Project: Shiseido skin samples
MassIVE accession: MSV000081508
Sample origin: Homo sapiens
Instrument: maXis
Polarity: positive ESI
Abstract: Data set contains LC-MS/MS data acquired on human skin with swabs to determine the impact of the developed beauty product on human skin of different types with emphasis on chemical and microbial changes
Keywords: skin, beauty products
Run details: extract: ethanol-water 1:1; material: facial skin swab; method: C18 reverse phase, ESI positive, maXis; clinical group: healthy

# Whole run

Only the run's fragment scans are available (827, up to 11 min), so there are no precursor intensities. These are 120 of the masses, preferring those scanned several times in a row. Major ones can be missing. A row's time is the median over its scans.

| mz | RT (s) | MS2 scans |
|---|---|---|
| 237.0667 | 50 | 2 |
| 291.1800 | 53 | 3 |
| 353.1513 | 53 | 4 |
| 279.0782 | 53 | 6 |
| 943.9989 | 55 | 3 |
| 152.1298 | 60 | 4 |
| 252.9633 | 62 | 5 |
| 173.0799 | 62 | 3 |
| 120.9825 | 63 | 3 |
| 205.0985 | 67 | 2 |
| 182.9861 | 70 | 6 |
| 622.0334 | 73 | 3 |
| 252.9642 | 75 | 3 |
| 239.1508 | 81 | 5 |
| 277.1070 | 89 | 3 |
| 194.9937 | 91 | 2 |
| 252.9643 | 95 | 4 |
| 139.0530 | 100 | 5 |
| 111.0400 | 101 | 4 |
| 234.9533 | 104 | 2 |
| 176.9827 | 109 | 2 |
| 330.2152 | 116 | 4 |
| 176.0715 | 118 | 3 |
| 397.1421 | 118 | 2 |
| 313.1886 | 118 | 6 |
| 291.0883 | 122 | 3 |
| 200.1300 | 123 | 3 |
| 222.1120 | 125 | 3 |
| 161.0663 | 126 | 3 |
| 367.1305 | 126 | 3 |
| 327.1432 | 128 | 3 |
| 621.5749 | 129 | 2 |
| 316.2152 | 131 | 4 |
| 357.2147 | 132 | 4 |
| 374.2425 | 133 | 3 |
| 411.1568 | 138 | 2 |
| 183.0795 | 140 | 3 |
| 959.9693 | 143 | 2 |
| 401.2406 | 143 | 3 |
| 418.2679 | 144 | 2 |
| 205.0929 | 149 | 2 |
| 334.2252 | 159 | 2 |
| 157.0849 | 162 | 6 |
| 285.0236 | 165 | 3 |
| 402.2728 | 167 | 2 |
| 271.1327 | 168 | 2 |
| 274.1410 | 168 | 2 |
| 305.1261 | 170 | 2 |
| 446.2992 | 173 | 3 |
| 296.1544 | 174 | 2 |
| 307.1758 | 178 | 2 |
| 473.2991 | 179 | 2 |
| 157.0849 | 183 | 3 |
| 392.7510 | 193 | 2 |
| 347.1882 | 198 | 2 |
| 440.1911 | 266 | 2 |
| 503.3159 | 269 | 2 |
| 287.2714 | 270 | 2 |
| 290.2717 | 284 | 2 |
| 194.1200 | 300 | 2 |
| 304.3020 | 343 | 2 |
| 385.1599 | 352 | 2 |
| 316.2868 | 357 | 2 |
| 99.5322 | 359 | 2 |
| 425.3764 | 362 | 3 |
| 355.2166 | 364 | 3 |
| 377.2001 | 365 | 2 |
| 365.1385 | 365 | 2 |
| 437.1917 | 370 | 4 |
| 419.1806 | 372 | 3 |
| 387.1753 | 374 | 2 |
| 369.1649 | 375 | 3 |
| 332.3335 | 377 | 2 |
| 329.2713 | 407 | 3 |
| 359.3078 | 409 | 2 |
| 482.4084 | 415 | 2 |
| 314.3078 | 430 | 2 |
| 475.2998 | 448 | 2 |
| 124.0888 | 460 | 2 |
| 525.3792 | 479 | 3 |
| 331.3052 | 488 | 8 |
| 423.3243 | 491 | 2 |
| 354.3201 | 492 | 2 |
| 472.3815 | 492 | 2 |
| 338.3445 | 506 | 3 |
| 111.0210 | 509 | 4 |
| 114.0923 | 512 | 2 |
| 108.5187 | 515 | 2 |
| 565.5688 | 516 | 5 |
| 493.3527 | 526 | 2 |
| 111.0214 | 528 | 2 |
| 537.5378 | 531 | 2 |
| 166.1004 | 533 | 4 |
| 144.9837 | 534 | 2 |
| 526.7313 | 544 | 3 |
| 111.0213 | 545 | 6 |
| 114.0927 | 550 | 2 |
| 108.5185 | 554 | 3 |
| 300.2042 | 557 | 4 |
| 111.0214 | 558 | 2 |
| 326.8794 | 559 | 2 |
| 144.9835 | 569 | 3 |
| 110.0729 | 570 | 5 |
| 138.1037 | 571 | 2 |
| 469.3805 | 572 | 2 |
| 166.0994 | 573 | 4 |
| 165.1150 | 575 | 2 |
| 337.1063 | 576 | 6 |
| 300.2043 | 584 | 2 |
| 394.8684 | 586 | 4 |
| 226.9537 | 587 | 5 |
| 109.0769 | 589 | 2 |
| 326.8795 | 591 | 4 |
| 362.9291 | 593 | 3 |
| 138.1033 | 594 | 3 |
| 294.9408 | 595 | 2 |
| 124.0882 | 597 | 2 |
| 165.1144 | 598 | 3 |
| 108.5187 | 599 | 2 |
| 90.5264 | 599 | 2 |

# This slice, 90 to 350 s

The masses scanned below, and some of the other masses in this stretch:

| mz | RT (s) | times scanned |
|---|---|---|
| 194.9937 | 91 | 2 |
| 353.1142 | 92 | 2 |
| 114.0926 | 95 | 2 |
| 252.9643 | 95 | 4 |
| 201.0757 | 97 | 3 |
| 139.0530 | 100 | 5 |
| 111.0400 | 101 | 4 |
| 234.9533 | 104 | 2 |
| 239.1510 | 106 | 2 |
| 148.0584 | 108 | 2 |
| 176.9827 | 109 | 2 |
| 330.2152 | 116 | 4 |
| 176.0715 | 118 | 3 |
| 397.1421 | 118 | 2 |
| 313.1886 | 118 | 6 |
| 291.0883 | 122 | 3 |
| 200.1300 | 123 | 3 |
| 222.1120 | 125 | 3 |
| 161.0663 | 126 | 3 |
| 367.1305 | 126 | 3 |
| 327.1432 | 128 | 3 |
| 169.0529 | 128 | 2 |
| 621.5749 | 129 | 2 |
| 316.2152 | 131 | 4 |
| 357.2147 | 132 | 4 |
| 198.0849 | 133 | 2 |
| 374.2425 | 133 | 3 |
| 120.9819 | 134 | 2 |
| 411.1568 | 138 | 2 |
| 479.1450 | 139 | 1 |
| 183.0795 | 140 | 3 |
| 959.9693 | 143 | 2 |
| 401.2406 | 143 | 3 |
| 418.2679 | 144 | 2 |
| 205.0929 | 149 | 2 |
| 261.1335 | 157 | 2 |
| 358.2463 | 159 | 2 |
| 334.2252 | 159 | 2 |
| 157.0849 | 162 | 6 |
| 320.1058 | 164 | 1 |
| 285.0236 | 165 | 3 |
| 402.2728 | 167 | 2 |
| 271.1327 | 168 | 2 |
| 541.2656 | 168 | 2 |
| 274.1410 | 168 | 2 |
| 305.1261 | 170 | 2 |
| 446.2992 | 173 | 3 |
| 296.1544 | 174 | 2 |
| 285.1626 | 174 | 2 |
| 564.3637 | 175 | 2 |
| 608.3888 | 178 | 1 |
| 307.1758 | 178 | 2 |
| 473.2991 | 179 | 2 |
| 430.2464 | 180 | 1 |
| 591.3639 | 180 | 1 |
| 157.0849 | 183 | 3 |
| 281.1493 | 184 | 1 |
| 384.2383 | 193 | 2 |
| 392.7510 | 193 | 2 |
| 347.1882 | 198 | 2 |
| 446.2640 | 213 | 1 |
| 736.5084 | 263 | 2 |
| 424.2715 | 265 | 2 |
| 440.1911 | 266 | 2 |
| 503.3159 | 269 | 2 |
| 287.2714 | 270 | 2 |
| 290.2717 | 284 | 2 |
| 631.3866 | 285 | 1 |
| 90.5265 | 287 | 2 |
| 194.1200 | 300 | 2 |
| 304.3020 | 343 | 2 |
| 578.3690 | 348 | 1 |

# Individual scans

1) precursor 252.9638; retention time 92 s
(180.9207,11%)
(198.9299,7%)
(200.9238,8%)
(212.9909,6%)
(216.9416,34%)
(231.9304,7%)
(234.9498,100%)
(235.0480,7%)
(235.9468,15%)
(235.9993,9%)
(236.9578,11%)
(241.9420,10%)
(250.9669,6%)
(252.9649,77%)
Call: Likely inorganic or metal-containing ion.

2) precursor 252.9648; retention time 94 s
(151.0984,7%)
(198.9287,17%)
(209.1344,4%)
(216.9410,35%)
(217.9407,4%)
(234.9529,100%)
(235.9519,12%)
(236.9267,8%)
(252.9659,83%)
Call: Likely inorganic or metal-containing ion.

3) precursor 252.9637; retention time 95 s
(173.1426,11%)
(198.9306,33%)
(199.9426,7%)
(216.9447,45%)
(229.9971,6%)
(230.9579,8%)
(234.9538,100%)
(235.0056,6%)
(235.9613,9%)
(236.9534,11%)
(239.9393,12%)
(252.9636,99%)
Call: Likely inorganic or metal-containing ion.

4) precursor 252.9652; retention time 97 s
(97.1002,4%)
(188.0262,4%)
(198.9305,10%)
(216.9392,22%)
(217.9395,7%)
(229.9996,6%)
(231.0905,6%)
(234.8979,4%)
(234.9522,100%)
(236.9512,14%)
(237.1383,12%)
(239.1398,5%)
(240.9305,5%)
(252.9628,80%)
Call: Likely inorganic or metal-containing ion.

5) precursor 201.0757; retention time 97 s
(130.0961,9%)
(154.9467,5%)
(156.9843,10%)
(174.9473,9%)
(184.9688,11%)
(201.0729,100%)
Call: Likely inorganic or metal-containing ion. This scan alone may not settle the call.

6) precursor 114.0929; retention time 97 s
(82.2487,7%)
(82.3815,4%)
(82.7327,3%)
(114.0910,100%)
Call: Tentative composition C6H12NO+. This scan alone may not settle the call.

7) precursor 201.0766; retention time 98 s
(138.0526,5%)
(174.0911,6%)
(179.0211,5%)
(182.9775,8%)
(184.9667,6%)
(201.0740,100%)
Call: Likely inorganic or metal-containing ion. This scan alone may not settle the call.

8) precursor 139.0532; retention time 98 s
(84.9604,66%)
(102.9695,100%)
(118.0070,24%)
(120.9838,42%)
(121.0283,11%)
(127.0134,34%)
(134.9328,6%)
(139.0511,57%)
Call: Likely inorganic or metal-containing ion.

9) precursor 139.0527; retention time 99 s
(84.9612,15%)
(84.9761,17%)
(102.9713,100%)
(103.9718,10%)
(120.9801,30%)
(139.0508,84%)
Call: Likely inorganic or metal-containing ion. This scan alone may not settle the call.

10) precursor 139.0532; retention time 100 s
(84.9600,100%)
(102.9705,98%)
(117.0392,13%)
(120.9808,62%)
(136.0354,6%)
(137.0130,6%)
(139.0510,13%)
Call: Likely inorganic or metal-containing ion.

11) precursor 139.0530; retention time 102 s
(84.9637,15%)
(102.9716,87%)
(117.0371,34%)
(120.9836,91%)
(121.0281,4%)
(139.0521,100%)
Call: Likely inorganic or metal-containing ion.

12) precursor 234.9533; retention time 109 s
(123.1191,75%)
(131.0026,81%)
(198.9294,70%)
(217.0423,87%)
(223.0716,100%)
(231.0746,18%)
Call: Likely inorganic or metal-containing ion. This scan alone may not settle the call.

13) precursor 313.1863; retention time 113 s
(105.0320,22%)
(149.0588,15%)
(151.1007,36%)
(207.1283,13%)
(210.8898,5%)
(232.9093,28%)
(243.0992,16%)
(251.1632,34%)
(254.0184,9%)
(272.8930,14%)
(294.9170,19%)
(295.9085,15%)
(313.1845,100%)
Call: Ion formula C13H29O8+; adduct and structure open. This scan alone may not settle the call. Much of the strong signal is not assigned to this ion.

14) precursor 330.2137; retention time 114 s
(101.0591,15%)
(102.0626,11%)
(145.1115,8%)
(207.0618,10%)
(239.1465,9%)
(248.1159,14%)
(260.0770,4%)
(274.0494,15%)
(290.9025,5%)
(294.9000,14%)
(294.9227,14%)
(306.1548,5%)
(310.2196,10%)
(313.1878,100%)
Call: Tentative composition C13H32NO8+. This ion alone may not settle the call.
Peaks:
  313.1878 C13H29O8+ loss of NH3
  239.1465 C10H23O6+ loss of C3H9NO2
  101.0591 C5H9O2+

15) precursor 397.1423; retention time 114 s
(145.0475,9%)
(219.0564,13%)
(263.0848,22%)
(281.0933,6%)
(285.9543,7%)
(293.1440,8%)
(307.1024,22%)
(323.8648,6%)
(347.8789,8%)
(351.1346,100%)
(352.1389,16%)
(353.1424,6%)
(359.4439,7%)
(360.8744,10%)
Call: Mass differences fit CH2O2 to 351.1346. Tentative formulas, best first: C21H21N2O6+, score 0.36. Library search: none.

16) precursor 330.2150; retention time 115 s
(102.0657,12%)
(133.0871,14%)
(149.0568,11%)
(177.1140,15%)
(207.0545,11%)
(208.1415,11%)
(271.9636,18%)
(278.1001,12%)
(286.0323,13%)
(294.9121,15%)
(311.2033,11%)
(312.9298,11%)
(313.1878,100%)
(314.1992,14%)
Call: Mass differences fit NH3 to 313.1878. Tentative formulas, best first: C19H28N3O2+, score 0.33. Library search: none.

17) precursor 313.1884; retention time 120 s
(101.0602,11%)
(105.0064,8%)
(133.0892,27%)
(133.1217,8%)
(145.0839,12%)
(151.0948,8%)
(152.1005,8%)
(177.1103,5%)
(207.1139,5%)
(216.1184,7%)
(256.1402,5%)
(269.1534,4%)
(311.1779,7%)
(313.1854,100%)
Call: Ion formula C13H29O8+; adduct and structure open. This scan alone may not settle the call.

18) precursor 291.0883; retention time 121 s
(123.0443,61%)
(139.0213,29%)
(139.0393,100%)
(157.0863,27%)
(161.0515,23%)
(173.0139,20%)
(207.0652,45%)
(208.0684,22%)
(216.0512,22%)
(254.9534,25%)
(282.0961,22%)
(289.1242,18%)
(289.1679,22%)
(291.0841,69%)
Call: [M+H]+ of C15H14O6; a weak lead is epicatechin, Oc1cc(O)c2c(c1)OC(c1ccc(O)c(O)c1)C(O)C2 or something close to it.

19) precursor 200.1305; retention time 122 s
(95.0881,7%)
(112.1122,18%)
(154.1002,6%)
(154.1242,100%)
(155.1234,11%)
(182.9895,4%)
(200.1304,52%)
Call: Likely formula C10H17NO3 ([M+H]+, ion C10H18NO3+). Class: Carboxylic acids and derivatives. This scan alone may not settle the call.
Candidates for C10H17NO3 [M+H]+, with the chance of each:
  4-(acetamidomethyl)cyclohexane-1-carboxylic acid, CC(=O)NCC1CCC(C(=O)O)CC1, p=0.25
  1-acetamido-4-methylcyclohexane-1-carboxylic acid, CC(=O)NC1(C(=O)O)CCC(C)CC1, p=0.06
  2-acetamido-2-cyclohexylacetic acid, CC(=O)NC(C(=O)O)C1CCCCC1, p=0.05
  none of these, p=0.64
Peaks:
  200.1304 precursor
  154.1242 C9H16NO+ loss of CH2O2
  112.1122 C7H14N+ loss of C3H4O3

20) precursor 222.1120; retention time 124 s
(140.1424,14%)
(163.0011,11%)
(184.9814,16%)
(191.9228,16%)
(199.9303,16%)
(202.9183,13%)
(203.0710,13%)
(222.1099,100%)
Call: Comes out with scan 19, and together they fit one molecule, C10H17NO3, as [M+H]+ there and [M+Na]+ here. The ion is then C10H17NNaO3+.

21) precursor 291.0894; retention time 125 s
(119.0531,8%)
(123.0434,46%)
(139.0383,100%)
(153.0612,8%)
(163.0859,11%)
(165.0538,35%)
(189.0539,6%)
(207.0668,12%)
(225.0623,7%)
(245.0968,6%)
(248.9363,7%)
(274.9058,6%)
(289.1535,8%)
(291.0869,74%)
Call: [M+H]+ of C15H14O6, probably epicatechin, Oc1cc(O)c2c(c1)OC(c1ccc(O)c(O)c1)C(O)C2. Class: Flavonoids.
Candidates for C15H14O6 [M+H]+, with the chance of each:
  epicatechin, Oc1cc(O)c2c(c1)OC(c1ccc(O)c(O)c1)C(O)C2, p=0.80
  none of these, p=0.20
Peaks:
  291.0869 precursor
  207.0668 C11H11O4+ loss of C4H4O2
  189.0539 C11H9O3+
  165.0538 C9H9O3+
  139.0383 C7H7O3+
  123.0434 C7H7O2+

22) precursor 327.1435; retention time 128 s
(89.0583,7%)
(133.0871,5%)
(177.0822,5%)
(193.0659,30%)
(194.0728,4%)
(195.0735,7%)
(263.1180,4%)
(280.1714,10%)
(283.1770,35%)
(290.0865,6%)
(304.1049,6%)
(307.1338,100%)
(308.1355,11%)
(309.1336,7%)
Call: Tentative composition C14H24NaO7+. This spectrum alone may not be enough to confirm it. Much of the strong signal is not assigned to this ion.

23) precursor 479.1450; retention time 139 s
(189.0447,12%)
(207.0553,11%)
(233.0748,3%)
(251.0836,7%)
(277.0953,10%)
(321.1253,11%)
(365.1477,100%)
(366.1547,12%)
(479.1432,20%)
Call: Tentative formulas, best first: C25H23N2O8+, score 0.27; C26H27N2O3S2+, score 0.12. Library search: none.

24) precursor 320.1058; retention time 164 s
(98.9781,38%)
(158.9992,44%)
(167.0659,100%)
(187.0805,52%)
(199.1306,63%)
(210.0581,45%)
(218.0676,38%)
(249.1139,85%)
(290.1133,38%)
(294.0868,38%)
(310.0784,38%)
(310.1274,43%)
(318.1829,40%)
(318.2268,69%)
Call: No confident formula. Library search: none.

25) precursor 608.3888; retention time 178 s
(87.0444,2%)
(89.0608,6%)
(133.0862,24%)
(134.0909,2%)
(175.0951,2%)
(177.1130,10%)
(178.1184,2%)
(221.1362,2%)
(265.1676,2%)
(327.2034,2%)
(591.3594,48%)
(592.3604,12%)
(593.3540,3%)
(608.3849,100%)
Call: [M+NH4]+ of C26H54O14, probably HO-PEG13-OH, OCCOCCOCCOCCOCCOCCOCCOCCOCCOCCOCCOCCOCCO. Class: Organooxygen compounds.
Candidates for C26H54O14 [M+NH4]+, with the chance of each:
  HO-PEG13-OH, OCCOCCOCCOCCOCCOCCOCCOCCOCCOCCOCCOCCOCCO, p=0.83
  none of these, p=0.17
Peaks:
  608.3849 precursor
  591.3594 C26H55O14+ loss of NH3
  327.2034 C14H31O8+ from *OCCOCCOCCOCCOCCOCCOCCO
  221.1362 C10H21O5+ from *CCOCCOCCOCCOCCO
  177.1130 C8H17O4+ from *CCOCCOCCOCCO
  175.0951 C8H15O4+
  133.0862 C6H13O3+ from *CCOCCOCCO
  89.0608 C4H9O2+ from *CCOCCO

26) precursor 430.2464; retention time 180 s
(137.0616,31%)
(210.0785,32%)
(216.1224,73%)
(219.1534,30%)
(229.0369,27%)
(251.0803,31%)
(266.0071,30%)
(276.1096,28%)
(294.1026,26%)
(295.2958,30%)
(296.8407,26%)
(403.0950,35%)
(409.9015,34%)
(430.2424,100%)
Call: Tentative composition C21H36NO8+. This scan alone may not settle the call. Much of the strong signal is not assigned to this ion.

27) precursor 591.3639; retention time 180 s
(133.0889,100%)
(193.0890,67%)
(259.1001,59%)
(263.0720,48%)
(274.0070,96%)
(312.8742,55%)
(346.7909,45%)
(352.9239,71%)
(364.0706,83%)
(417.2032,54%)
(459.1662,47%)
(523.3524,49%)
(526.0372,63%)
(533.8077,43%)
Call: Elutes with scan 25, and together they fit one molecule, C26H54O14, as [M+NH4]+ there and [M+H]+ here. That would make the ion C26H55O14+.

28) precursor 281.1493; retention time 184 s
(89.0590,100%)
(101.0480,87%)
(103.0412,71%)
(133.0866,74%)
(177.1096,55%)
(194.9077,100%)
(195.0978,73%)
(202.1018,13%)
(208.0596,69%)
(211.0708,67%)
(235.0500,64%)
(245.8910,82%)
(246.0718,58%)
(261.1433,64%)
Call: Mass differences fit HF to 261.1433. By mass alone: 89.0590 C4H9O2+. No confident formula. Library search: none.

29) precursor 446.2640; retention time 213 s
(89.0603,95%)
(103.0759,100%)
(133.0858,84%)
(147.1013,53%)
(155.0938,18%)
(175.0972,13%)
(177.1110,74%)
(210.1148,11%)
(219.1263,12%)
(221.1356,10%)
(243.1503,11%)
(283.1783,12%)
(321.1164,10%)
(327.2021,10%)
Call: By mass alone: 89.0603 C4H9O2+. No confident formula. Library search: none.

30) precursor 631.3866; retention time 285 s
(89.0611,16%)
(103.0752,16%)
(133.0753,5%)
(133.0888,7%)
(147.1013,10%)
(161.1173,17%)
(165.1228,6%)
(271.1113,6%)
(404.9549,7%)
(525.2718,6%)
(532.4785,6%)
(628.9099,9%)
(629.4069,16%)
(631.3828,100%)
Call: By mass alone: 89.0611 C4H9O2+. No confident formula. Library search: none.

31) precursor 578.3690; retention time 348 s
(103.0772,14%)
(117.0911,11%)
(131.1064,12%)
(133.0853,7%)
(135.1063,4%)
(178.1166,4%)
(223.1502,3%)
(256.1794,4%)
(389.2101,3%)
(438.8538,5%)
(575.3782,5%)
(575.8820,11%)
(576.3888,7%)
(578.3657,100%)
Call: By mass alone: 103.0772 C5H11O2+. No confident formula. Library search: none.

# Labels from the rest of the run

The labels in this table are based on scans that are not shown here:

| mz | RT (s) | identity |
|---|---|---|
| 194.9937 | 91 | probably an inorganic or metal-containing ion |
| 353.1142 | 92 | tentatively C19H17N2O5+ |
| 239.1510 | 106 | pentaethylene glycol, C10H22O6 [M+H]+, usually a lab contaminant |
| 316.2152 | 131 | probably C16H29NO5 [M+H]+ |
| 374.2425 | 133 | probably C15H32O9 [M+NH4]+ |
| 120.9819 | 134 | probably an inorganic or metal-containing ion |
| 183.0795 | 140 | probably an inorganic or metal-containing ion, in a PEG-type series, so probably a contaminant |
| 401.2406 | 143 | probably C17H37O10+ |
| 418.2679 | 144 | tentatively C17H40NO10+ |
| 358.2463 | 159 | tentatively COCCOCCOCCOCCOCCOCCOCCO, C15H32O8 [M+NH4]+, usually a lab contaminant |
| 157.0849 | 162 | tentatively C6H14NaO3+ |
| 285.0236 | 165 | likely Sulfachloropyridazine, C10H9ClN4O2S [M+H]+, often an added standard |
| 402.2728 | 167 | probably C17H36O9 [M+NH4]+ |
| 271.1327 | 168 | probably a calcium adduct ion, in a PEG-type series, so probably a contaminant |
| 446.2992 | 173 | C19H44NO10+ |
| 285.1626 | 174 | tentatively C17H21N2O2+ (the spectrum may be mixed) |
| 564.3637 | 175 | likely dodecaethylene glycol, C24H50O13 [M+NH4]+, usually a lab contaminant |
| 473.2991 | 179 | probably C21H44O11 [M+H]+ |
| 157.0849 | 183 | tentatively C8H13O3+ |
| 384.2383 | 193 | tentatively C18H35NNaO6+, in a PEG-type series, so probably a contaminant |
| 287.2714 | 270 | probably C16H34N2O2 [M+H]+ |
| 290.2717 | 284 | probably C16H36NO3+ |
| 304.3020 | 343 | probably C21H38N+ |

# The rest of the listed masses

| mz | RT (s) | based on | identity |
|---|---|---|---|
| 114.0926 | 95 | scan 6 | tentatively C6H12NO+ |
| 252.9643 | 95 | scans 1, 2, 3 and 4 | probably an inorganic or metal-containing ion |
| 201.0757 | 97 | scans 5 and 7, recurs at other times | probably an inorganic or metal-containing ion (perhaps background, or a peak's tail) |
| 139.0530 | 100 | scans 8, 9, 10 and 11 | probably an inorganic or metal-containing ion |
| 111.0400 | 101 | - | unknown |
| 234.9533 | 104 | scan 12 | probably an inorganic or metal-containing ion |
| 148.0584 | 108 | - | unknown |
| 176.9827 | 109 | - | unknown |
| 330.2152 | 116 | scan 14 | tentatively C13H32NO8+ |
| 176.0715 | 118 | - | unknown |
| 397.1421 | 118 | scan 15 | unknown |
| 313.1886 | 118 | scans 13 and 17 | probably C13H29O8+ (the spectrum may be mixed) |
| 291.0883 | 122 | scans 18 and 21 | likely epicatechin, C15H14O6 [M+H]+ |
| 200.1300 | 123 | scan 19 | probably C10H17NO3 [M+H]+ |
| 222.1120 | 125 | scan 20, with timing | probably [M+Na]+ of the molecule that gives 200.1300 (C10H17NO3) |
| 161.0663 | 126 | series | probably an ethoxylated polymer, one of a series with steps of C2H4O |
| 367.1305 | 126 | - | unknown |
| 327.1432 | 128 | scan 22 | tentatively C14H24NaO7+ (the spectrum may be mixed) |
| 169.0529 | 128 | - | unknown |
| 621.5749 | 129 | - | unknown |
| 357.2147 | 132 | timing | probably [M+H]+ of the molecule that gives 374.2425 (C15H32O9) |
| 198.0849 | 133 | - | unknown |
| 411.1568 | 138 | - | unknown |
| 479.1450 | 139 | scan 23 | unknown |
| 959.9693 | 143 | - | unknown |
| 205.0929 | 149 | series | probably an ethoxylated polymer, one of a series with steps of C2H4O |
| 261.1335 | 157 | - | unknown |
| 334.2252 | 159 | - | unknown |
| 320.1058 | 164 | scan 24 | unknown |
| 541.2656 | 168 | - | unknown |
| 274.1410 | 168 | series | probably an ethoxylated polymer, one of a series with steps of C2H4O |
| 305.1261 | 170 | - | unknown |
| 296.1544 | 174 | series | probably an ethoxylated polymer, one of a series with steps of C2H4O |
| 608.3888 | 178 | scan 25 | likely HO-PEG13-OH, C26H54O14 [M+NH4]+, usually a lab contaminant |
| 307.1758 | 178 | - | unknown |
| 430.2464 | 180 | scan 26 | tentatively C21H36NO8+ (the spectrum may be mixed) |
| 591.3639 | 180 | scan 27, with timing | probably [M+H]+ of the molecule that gives 608.3888 (likely HO-PEG13-OH), usually a lab contaminant |
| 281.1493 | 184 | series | probably an ethoxylated polymer, one of a series with steps of C2H4O |
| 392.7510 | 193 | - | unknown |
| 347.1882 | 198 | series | probably an ethoxylated polymer, one of a series with steps of C2H4O |
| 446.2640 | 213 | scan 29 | unknown |
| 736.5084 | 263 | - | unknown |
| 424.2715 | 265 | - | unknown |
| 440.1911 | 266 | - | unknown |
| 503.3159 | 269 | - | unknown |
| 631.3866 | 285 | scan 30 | unknown |
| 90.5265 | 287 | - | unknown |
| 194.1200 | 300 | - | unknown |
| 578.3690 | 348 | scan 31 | unknown |

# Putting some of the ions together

- At 123 s, 2 masses probably come from one molecule, C10H17NO3: 200.1300 [M+H]+ and 222.1120 [M+Na]+.
- At 133 s, 2 masses probably come from one molecule, C15H32O9: 374.2425 [M+NH4]+ and 357.2147 [M+H]+.
- At 178 s, 2 masses probably come from one molecule, likely HO-PEG13-OH (C26H54O14), usually a lab contaminant: 608.3888 [M+NH4]+ and 591.3639 [M+H]+.